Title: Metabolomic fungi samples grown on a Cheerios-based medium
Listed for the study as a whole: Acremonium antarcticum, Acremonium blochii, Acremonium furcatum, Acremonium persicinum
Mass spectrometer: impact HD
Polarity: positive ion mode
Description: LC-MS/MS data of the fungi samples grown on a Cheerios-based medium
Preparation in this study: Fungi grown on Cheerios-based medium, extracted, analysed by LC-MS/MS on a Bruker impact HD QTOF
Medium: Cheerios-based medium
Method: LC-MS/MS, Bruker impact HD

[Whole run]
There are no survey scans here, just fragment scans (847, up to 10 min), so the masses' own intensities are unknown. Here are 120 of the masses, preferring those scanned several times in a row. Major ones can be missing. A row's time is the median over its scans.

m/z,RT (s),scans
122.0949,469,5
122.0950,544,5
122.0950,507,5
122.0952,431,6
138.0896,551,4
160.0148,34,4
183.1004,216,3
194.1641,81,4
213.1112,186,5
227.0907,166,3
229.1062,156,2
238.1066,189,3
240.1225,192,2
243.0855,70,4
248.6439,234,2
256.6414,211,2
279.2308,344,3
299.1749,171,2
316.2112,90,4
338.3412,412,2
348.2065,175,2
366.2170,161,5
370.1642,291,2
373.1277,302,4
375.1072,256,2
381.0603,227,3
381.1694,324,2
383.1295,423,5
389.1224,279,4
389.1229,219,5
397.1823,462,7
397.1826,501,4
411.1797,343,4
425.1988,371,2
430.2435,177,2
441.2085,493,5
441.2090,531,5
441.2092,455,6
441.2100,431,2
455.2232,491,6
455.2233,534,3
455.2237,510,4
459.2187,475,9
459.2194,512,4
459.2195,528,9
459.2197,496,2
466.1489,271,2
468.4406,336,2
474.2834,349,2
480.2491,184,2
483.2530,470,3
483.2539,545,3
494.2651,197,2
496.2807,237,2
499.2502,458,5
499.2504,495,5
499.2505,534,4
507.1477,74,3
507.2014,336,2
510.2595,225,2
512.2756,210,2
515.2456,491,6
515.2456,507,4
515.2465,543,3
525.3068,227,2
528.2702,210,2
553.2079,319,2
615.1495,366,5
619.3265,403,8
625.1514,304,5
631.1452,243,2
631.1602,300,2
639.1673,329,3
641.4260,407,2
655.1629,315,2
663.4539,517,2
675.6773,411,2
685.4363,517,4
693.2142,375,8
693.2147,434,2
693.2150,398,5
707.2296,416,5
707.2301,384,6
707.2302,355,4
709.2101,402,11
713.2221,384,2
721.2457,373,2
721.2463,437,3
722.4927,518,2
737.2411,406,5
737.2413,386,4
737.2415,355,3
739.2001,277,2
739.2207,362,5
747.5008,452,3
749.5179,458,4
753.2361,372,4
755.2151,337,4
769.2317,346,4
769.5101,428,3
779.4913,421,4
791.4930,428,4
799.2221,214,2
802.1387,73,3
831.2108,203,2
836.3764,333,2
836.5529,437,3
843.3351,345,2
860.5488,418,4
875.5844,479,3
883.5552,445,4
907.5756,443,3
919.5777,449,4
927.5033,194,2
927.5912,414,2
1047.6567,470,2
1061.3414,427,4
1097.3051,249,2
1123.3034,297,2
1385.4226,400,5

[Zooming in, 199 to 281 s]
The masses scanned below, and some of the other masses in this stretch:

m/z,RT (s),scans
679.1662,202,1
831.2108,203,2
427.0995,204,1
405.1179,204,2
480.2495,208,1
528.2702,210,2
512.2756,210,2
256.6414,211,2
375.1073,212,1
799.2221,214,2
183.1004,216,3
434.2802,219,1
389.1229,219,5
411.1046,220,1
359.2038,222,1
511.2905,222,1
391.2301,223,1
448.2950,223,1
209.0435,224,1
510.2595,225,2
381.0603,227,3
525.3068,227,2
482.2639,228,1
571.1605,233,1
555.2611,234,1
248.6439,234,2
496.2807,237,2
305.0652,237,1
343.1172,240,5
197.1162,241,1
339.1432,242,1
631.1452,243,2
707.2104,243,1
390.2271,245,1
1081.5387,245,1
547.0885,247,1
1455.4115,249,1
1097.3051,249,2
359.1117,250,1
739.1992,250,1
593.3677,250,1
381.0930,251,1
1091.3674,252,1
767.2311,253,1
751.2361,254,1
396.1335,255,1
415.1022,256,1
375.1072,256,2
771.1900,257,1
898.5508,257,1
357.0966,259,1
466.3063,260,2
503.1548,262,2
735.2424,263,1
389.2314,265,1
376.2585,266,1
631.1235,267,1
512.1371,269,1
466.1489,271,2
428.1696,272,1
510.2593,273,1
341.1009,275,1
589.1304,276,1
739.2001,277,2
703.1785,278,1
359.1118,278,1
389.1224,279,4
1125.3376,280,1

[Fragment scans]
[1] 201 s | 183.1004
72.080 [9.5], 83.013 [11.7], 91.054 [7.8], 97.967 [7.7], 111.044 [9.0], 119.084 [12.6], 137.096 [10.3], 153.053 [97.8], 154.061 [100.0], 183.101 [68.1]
C10H15O3+; most likely C10H14O3 as [M+H]+. No structure assigned. (p = 0.95).
Annotated peaks:
83.013 = C4H3O2+
91.054 = C7H7+
111.044 = C6H7O2+
119.084 = C9H11+
137.096 = C9H13O+
153.053 = C8H9O3+
183.101 = precursor

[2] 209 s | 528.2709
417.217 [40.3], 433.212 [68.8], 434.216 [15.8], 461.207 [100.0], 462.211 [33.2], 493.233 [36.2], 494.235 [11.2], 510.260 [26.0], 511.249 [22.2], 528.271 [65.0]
Losses from the precursor: H2O to 510.260, H2O + NH3 to 493.233. Formula candidates: C28H38N3O7+, score 0.39. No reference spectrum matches.

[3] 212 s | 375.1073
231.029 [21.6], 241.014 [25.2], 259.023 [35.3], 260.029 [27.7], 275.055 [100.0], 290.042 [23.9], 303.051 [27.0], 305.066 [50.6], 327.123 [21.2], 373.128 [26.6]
C19H19O8+; most likely C19H18O8 as [M+H]+. No structure assigned. (p = 0.75).
Candidates for C19H18O8 [M+H]+, with the chance of each:
10% 12-hydroxynorherqueinone, CC1=C(O)C(=O)c2c(O)c(O)c(O)c3c2C1=C1OC(C)C(C)(C)C1(O)C3=O
90% something else
Annotated peaks:
231.029 = C12H7O5+
259.023 = C13H7O6+
275.055 = C14H11O6+
303.051 = C15H11O7+
305.066 = C15H13O7+

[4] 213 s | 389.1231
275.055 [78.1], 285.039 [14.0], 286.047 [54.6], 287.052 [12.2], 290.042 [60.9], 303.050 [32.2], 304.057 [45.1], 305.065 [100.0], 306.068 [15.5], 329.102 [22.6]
C20H21O8+; most likely C20H20O8 as [M+H]+. No structure assigned. (p = 0.98).
Candidates for C20H20O8 [M+H]+, with the chance of each:
14% COc1c(O)c2c3c(c(O)cc(C)c3c1O)C(=O)C(O)(C(C)(C)C(C)=O)C2=O
14% Isomer of aurantionone, COc1c(O)c2c3c(c(C)cc(O)c3c1O)C(=O)C(O)(C(C)(C)C(C)=O)C2=O
4% peniciherqueinone, COc1c(O)c2c3c(c1O)C(=O)C1(O)C(=C3C(C)=C(O)C2=O)OC(C)C1(C)C
68% something else
Annotated peaks:
275.055 = C14H11O6+
285.039 = C15H9O6+
303.050 = C15H11O7+
305.065 = C15H13O7+
329.102 = C18H17O6+

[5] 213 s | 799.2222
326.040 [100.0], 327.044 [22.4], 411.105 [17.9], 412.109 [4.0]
The ion is C40H40NaO16+. (p = 0.93).
Candidates for C20H20O8 [2M+Na]+, with the chance of each:
6% Isomer of aurantionone, COc1c(O)c2c3c(c(C)cc(O)c3c1O)C(=O)C(O)(C(C)(C)C(C)=O)C2=O
4% COc1c(O)c2c3c(c(O)cc(C)c3c1O)C(=O)C(O)(C(C)(C)C(C)=O)C2=O
90% something else

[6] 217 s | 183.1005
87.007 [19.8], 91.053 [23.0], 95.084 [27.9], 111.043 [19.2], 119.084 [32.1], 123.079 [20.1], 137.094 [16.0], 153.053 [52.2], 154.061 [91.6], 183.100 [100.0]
C10H15O3+; most likely C10H14O3 as [M+H]+. No structure assigned. (p = 0.92).
Annotated peaks:
87.007 = C3H3O3+
91.053 = C7H7+
95.084 = C7H11+
111.043 = C6H7O2+
123.079 = C8H11O+
183.100 = precursor

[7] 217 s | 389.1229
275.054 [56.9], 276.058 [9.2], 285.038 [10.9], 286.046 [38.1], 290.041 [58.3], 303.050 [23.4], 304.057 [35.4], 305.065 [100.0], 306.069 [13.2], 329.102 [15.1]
C20H21O8+; most likely C20H20O8 as [M+H]+. No structure assigned. (p = 0.98).
Candidates for C20H20O8 [M+H]+, with the chance of each:
14% COc1c(O)c2c3c(c(O)cc(C)c3c1O)C(=O)C(O)(C(C)(C)C(C)=O)C2=O
14% Isomer of aurantionone, COc1c(O)c2c3c(c(C)cc(O)c3c1O)C(=O)C(O)(C(C)(C)C(C)=O)C2=O
4% peniciherqueinone, COc1c(O)c2c3c(c1O)C(=O)C1(O)C(=C3C(C)=C(O)C2=O)OC(C)C1(C)C
68% something else
Annotated peaks:
275.054 = C14H11O6+
285.038 = C15H9O6+
303.050 = C15H11O7+
305.065 = C15H13O7+
329.102 = C18H17O6+

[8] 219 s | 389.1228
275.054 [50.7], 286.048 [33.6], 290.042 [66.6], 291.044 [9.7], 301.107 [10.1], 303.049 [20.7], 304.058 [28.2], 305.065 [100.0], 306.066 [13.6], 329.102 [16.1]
C20H21O8+; most likely C20H20O8 as [M+H]+. No structure assigned. (p = 0.98).
Candidates for C20H20O8 [M+H]+, with the chance of each:
14% COc1c(O)c2c3c(c(O)cc(C)c3c1O)C(=O)C(O)(C(C)(C)C(C)=O)C2=O
14% Isomer of aurantionone, COc1c(O)c2c3c(c(C)cc(O)c3c1O)C(=O)C(O)(C(C)(C)C(C)=O)C2=O
4% peniciherqueinone, COc1c(O)c2c3c(c1O)C(=O)C1(O)C(=C3C(C)=C(O)C2=O)OC(C)C1(C)C
68% something else
Annotated peaks:
275.054 = C14H11O6+
301.107 = C17H17O5+
303.049 = C15H11O7+
305.065 = C15H13O7+
329.102 = C18H17O6+

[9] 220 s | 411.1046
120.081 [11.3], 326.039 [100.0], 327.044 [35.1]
Appears at about the same time as scan 4, and the two masses fit one molecule, C20H20O8, as [M+H]+ there and [M+Na]+ here. From this scan alone: Small ions: 120.081 C8H10N+. Formula candidates: C18H23N2O5S2+, score 0.15. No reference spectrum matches.

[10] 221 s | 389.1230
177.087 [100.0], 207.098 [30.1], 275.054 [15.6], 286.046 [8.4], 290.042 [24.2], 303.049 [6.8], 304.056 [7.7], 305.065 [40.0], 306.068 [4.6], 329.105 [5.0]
The ion is C20H21O8+. This scan alone may not settle the call. Some main peaks are unassigned, so the spectrum may be mixed.

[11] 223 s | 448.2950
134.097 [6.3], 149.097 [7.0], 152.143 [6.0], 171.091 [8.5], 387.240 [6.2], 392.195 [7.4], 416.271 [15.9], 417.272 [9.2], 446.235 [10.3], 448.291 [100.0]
Small ions: 152.143 C10H18N+, 149.097 C10H13O+, 134.097 C9H12N+. No confident formula. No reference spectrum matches.

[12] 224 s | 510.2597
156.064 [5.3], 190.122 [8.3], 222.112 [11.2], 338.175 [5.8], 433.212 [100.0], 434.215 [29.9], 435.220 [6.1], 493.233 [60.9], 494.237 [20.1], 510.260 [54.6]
Tentative composition C28H36N3O6+. (p = 0.51).
Annotated peaks:
156.064 = C7H10NO3+
190.122 = C12H16NO+
222.112 = C12H16NO3+
338.175 = C21H24NO3+
433.212 = C26H29N2O4+
493.233 = C28H33N2O6+
510.260 = precursor

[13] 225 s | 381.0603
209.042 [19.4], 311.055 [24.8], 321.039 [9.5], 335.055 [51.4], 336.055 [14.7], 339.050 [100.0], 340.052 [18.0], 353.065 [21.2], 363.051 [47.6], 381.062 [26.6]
C20H13O8+; most likely C20H12O8 as [M+H]+. No structure assigned. (p = 0.83).
Annotated peaks:
311.055 = C17H11O6+
335.055 = C19H11O6+
339.050 = C18H11O7+
353.065 = C19H13O7+
363.051 = C20H11O7+
381.062 = precursor

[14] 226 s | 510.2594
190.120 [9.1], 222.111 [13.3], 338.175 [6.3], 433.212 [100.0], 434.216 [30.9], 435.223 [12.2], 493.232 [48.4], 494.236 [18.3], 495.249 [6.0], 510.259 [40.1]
Tentative composition C28H36N3O6+. (p = 0.51).
Annotated peaks:
222.111 = C12H16NO3+
338.175 = C21H24NO3+
433.212 = C26H29N2O4+
493.232 = C28H33N2O6+
510.259 = precursor

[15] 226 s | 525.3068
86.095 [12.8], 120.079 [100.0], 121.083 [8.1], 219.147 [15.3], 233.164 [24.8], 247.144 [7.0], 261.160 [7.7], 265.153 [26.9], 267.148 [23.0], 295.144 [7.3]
C29H41N4O5+; most likely C29H40N4O5 as [M+H]+. No structure assigned. (p = 0.96).
Annotated peaks:
86.095 = C5H12N+
120.079 = C8H10N+
233.164 = C14H21N2O+
247.144 = C14H19N2O2+
261.160 = C15H21N2O2+
265.153 = C14H21N2O3+
267.148 = C17H19N2O+
295.144 = C18H19N2O2+

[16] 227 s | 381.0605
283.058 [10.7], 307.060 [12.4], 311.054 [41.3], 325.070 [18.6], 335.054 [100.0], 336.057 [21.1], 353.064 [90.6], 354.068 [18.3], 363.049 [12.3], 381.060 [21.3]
C20H13O8+; most likely C20H12O8 as [M+H]+. No structure assigned. (p = 0.87).
Annotated peaks:
283.058 = C16H11O5+
307.060 = C18H11O5+
311.054 = C17H11O6+
325.070 = C18H13O6+
335.054 = C19H11O6+
353.064 = C19H13O7+
363.049 = C20H11O7+
381.060 = precursor

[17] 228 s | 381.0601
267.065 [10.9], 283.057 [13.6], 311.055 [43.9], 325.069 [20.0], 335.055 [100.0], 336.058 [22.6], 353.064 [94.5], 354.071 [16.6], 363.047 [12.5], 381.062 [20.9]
C20H13O8+; most likely C20H12O8 as [M+H]+. No structure assigned. (p = 0.87).
Annotated peaks:
267.065 = C16H11O4+
283.057 = C16H11O5+
311.055 = C17H11O6+
325.069 = C18H13O6+
335.055 = C19H11O6+
353.064 = C19H13O7+
363.047 = C20H11O7+
381.062 = precursor

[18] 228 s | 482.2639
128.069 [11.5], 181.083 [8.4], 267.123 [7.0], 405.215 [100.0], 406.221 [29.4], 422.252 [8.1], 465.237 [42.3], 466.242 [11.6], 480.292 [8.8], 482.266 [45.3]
Losses from the precursor: NH3 to 465.237. Formula candidates: C27H36N3O5+, score 0.69; C25H37N3NaO5+, score 0.11. Assuming C27H36N3O5+: assigned product ions: 465.237 C27H33N2O5+, 405.215 C25H29N2O3+, 267.123 C14H19O5+, 181.083 C5H13N2O5+. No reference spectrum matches.

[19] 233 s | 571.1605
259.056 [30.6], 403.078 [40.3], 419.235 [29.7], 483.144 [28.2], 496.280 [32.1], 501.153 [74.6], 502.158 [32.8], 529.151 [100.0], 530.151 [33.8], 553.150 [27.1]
Tentative composition C32H27O10+. (p = 0.83).
Annotated peaks:
403.078 = C23H15O7+
483.144 = C29H23O7+
501.153 = C29H25O8+
529.151 = C30H25O9+
553.150 = C32H25O9+

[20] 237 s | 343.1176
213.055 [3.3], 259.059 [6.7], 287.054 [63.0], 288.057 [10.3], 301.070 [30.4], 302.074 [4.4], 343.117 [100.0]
C19H19O6+; most likely C19H18O6 as [M+H]+. No structure assigned. (p = 0.97).
Candidates for C19H18O6 [M+H]+, with the chance of each:
19% C=CC(C)(C)c1c(O)c2c3c(c(O)cc(C)c3c1O)C(O)=C(O)C2=O
7% 1,4,6-Trihydroxy-5-methoxy-7-prenylxanthone, COc1c(O)c(CC=C(C)C)cc2c(=O)c3c(O)ccc(O)c3oc12
7% Umbilicaxanthone A, COc1cc(CC=C(C)C)c(O)c2c(=O)c3cc(O)cc(O)c3oc12
67% something else
Annotated peaks:
213.055 = C13H9O3+
259.059 = C14H11O5+
287.054 = C15H11O6+
301.070 = C16H13O6+
343.117 = precursor

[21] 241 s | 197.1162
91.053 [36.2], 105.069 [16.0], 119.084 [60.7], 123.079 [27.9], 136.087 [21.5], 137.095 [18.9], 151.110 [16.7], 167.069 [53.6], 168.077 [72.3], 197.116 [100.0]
C11H17O3+; most likely C11H16O3 as [M+H]+. No structure assigned. (p = 0.80).
Annotated peaks:
91.053 = C7H7+
105.069 = C8H9+
119.084 = C9H11+
123.079 = C8H11O+
137.095 = C9H13O+
151.110 = C10H15O+
167.069 = C9H11O3+
197.116 = precursor

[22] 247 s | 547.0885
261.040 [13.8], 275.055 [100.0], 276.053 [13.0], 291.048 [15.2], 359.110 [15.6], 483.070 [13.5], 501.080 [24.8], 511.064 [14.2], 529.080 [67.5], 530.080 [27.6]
C28H19O12+; most likely C28H18O12 as [M+H]+. No structure assigned. (p = 0.77).
Candidates for C28H18O12 [M+H]+, with the chance of each:
31% Luteosporin, CC1Cc2cc(O)c3c(c2C(=O)O1)C(=O)C(=O)C(C1=C(O)c2c(O)cc4c(c2C(=O)C1=O)C(=O)OC(C)C4)=C3O
18% Bisnorxanthomegnin, CC1Cc2cc3c(c(O)c2C(=O)O1)C(O)=C(C1=C(O)c2c(cc4c(c2O)C(=O)OC(C)C4)C(=O)C1=O)C(=O)C3=O
8% Verrulactone B, COc1cc(O)c2c(=O)oc3c(-c4c(O)c(O)cc5oc(=O)c6c(O)cc(OC)cc6c45)c(O)c(O)cc3c2c1
43% something else
Annotated peaks:
261.040 = C13H9O6+
275.055 = C14H11O6+
291.048 = C14H11O7+
483.070 = C27H15O9+
501.080 = C27H17O10+
511.064 = C28H15O10+

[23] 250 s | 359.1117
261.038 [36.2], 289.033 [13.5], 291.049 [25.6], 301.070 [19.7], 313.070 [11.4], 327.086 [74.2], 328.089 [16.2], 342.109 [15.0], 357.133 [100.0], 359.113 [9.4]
C19H19O7+; most likely C19H18O7 as [M+H]+. No structure assigned. (p = 0.83).
Annotated peaks:
261.038 = C13H9O6+
289.033 = C14H9O7+
291.049 = C14H11O7+
301.070 = C16H13O6+
313.070 = C17H13O6+
327.086 = C18H15O6+
359.113 = precursor

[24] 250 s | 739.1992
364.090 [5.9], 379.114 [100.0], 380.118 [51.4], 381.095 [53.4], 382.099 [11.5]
Comes out with scan 23, and the two masses fit one molecule, C19H18O7, as [M+H]+ there and [2M+Na]+ here. So this ion is probably C38H36NaO14+.

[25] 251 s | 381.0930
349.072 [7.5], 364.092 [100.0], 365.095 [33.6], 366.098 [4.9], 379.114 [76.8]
Elutes with scan 23, and the two masses fit one molecule, C19H18O7, as [M+H]+ there and [M+Na]+ here. The ion is then C19H18NaO7+.

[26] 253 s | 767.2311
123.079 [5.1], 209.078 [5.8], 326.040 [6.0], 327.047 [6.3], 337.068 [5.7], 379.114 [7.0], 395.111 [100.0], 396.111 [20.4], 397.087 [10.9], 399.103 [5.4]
Tentative composition C40H40NaO14+. (p = 0.61).
Annotated peaks:
123.079 = C8H11O+
209.078 = C9H14NaO4+

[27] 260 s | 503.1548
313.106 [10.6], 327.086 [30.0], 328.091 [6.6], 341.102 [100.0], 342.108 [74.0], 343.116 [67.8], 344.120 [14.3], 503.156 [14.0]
Tentative composition C25H27O11+. (p = 0.81).
Annotated peaks:
313.106 = C18H17O5+
327.086 = C18H15O6+
341.102 = C19H17O6+
343.116 = C19H19O6+
503.156 = precursor

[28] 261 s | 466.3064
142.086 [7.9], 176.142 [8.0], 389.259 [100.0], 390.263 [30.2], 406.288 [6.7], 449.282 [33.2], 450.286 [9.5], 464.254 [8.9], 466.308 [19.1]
Tentative composition C28H40N3O3+. (p = 0.66).
Annotated peaks:
142.086 = C7H12NO2+
176.142 = C12H18N+
389.259 = C26H33N2O+
406.288 = C26H36N3O+
449.282 = C28H37N2O3+
466.308 = precursor

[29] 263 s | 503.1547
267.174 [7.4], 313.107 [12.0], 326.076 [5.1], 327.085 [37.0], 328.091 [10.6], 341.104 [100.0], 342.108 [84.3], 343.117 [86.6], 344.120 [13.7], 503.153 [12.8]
Tentative composition C25H27O11+. (p = 0.81).
Annotated peaks:
267.174 = C19H23O+
313.107 = C18H17O5+
327.085 = C18H15O6+
341.104 = C19H17O6+
343.117 = C19H19O6+
503.153 = precursor

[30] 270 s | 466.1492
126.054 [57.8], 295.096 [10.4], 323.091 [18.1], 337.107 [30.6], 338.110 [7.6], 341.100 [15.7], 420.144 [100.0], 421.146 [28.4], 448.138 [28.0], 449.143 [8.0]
C25H24NO8+; most likely C25H23NO8 as [M+H]+. No structure assigned. (p = 0.78).
Annotated peaks:
126.054 = C6H8NO2+
295.096 = C18H15O4+
323.091 = C19H15O5+
337.107 = C20H17O5+
341.100 = C19H17O6+
420.144 = C24H22NO6+
448.138 = C25H22NO7+

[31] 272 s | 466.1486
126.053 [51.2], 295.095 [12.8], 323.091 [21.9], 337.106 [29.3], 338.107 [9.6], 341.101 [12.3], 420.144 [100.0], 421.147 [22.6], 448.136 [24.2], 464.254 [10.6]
C25H24NO8+; most likely C25H23NO8 as [M+H]+. No structure assigned. (p = 0.77).
Annotated peaks:
126.053 = C6H8NO2+
295.095 = C18H15O4+
323.091 = C19H15O5+
337.106 = C20H17O5+
341.101 = C19H17O6+
420.144 = C24H22NO6+
448.136 = C25H22NO7+

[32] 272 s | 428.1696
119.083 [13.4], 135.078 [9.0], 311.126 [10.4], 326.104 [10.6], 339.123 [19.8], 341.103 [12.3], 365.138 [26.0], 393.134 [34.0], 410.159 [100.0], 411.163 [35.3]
Tentative composition C23H26NO7+. (p = 0.83).
Annotated peaks:
311.126 = C19H19O4+
326.104 = C18H16NO5+
339.123 = C20H19O5+
341.103 = C19H17O6+
365.138 = C22H21O5+
393.134 = C23H21O6+
410.159 = C23H24NO6+

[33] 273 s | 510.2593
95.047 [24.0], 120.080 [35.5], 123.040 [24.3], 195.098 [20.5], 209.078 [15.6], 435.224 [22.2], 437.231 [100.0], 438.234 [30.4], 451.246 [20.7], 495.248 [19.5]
Losses from the precursor: C2H5NO2 to 435.224. Formula candidates: C28H36N3O6+, score 0.08. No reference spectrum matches.

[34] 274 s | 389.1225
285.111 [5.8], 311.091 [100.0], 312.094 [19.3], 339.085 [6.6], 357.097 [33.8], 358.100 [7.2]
C20H21O8+; most likely C20H20O8 as [M+H]+. No structure assigned. (p = 0.87).
Annotated peaks:
285.111 = C17H17O4+
311.091 = C18H15O5+
339.085 = C19H15O6+
357.097 = C19H17O7+

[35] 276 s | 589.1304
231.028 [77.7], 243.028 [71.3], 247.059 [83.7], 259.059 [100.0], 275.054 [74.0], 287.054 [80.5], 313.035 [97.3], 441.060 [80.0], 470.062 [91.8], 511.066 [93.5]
Formula candidates: C31H25O12+, score 0.09. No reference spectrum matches.

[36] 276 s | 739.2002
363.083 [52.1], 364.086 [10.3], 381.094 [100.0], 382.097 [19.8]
Formula candidates: C38H36NaO14+, score 0.10. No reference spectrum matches.

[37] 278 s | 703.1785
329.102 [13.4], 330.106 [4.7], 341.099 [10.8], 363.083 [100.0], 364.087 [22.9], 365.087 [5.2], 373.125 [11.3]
Formula candidates: C29H33F2N2O16+, score 0.86; C23H35N4O21+, score 0.10. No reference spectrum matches.

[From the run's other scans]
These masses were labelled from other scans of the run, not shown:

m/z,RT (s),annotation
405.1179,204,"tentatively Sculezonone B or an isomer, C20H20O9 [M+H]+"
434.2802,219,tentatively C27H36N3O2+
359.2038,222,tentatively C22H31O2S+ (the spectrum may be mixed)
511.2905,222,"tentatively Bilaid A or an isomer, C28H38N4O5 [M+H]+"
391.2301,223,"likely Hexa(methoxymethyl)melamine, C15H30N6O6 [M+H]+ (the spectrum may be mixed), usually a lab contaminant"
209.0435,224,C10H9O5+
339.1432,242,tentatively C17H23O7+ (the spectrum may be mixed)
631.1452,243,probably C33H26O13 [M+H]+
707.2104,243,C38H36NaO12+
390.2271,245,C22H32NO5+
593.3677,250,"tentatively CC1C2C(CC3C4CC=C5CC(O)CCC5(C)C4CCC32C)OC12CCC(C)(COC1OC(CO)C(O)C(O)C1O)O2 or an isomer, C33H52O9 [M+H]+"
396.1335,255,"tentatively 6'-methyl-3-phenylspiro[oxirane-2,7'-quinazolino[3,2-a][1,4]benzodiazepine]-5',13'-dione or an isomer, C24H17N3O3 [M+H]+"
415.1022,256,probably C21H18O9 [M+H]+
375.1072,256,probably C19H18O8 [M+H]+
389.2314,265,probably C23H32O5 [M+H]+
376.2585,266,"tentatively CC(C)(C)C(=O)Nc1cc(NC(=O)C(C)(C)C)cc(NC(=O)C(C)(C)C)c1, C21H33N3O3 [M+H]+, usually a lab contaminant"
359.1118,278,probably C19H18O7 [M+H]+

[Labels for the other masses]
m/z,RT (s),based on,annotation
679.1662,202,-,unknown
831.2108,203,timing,probably [2M+Na]+ of the molecule that gives 405.1179 (tentatively Sculezonone B or an isomer)
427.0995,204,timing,probably [M+Na]+ of the molecule that gives 405.1179 (tentatively Sculezonone B or an isomer)
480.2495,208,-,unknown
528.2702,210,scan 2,unknown
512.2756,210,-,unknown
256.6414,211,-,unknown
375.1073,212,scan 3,probably C19H18O8 [M+H]+
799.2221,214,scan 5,C40H40NaO16+
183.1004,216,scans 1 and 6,probably C10H14O3 [M+H]+
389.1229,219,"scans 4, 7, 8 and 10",probably C20H20O8 [M+H]+
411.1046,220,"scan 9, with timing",probably [M+Na]+ of the molecule that gives 389.1229 (C20H20O8)
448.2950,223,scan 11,unknown
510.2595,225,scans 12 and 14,tentatively C28H36N3O6+
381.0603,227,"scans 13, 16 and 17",probably C20H12O8 [M+H]+
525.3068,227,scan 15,probably C29H40N4O5 [M+H]+
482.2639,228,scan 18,unknown
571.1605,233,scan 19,tentatively C32H27O10+
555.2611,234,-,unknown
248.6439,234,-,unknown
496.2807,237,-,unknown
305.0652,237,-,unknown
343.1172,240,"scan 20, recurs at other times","probably C19H18O6 [M+H]+ (perhaps background, or a peak's tail)"
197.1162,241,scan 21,probably C11H16O3 [M+H]+
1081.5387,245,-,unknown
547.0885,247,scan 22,probably C28H18O12 [M+H]+
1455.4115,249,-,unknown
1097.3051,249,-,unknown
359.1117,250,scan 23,probably C19H18O7 [M+H]+
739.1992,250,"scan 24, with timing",probably [2M+Na]+ of the molecule that gives 359.1117 (C19H18O7)
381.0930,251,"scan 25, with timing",probably [M+Na]+ of the molecule that gives 359.1117 (C19H18O7)
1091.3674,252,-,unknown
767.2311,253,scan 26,tentatively C40H40NaO14+
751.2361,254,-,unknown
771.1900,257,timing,probably [2M+Na]+ of the molecule that gives 375.1072 (C19H18O8)
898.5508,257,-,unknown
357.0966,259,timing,probably [M+H-H2O]+ of the molecule that gives 375.1072 (C19H18O8)
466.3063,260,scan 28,tentatively C28H40N3O3+
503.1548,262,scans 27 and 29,tentatively C25H27O11+
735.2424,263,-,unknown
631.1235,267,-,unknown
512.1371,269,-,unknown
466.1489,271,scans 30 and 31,probably C25H23NO8 [M+H]+
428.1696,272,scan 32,tentatively C23H26NO7+
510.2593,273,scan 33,unknown
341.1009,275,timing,probably [M+H-H2O]+ of the molecule that gives 359.1118 (C19H18O7)
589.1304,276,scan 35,unknown
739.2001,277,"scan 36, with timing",probably [2M+Na]+ of the molecule that gives 359.1118 (C19H18O7)
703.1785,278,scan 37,unknown
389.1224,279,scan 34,probably C20H20O8 [M+H]+
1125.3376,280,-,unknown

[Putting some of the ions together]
- At 204 s, 3 masses probably come from one molecule, tentatively Sculezonone B or an isomer (C20H20O9): 405.1179 [M+H]+, 427.0995 [M+Na]+ and 831.2108 [2M+Na]+.
- At 219 s, 2 masses probably come from one molecule, C20H20O8: 389.1229 [M+H]+ and 411.1046 [M+Na]+.
- At 250 s, 3 masses probably come from one molecule, C19H18O7: 359.1117 [M+H]+, 381.0930 [M+Na]+ and 739.1992 [2M+Na]+.
- At 256 s, 3 masses probably come from one molecule, C19H18O8: 375.1072 [M+H]+, 357.0966 [M+H-H2O]+ and 771.1900 [2M+Na]+.
- At 278 s, 3 masses probably come from one molecule, C19H18O7: 359.1118 [M+H]+, 341.1009 [M+H-H2O]+ and 739.2001 [2M+Na]+.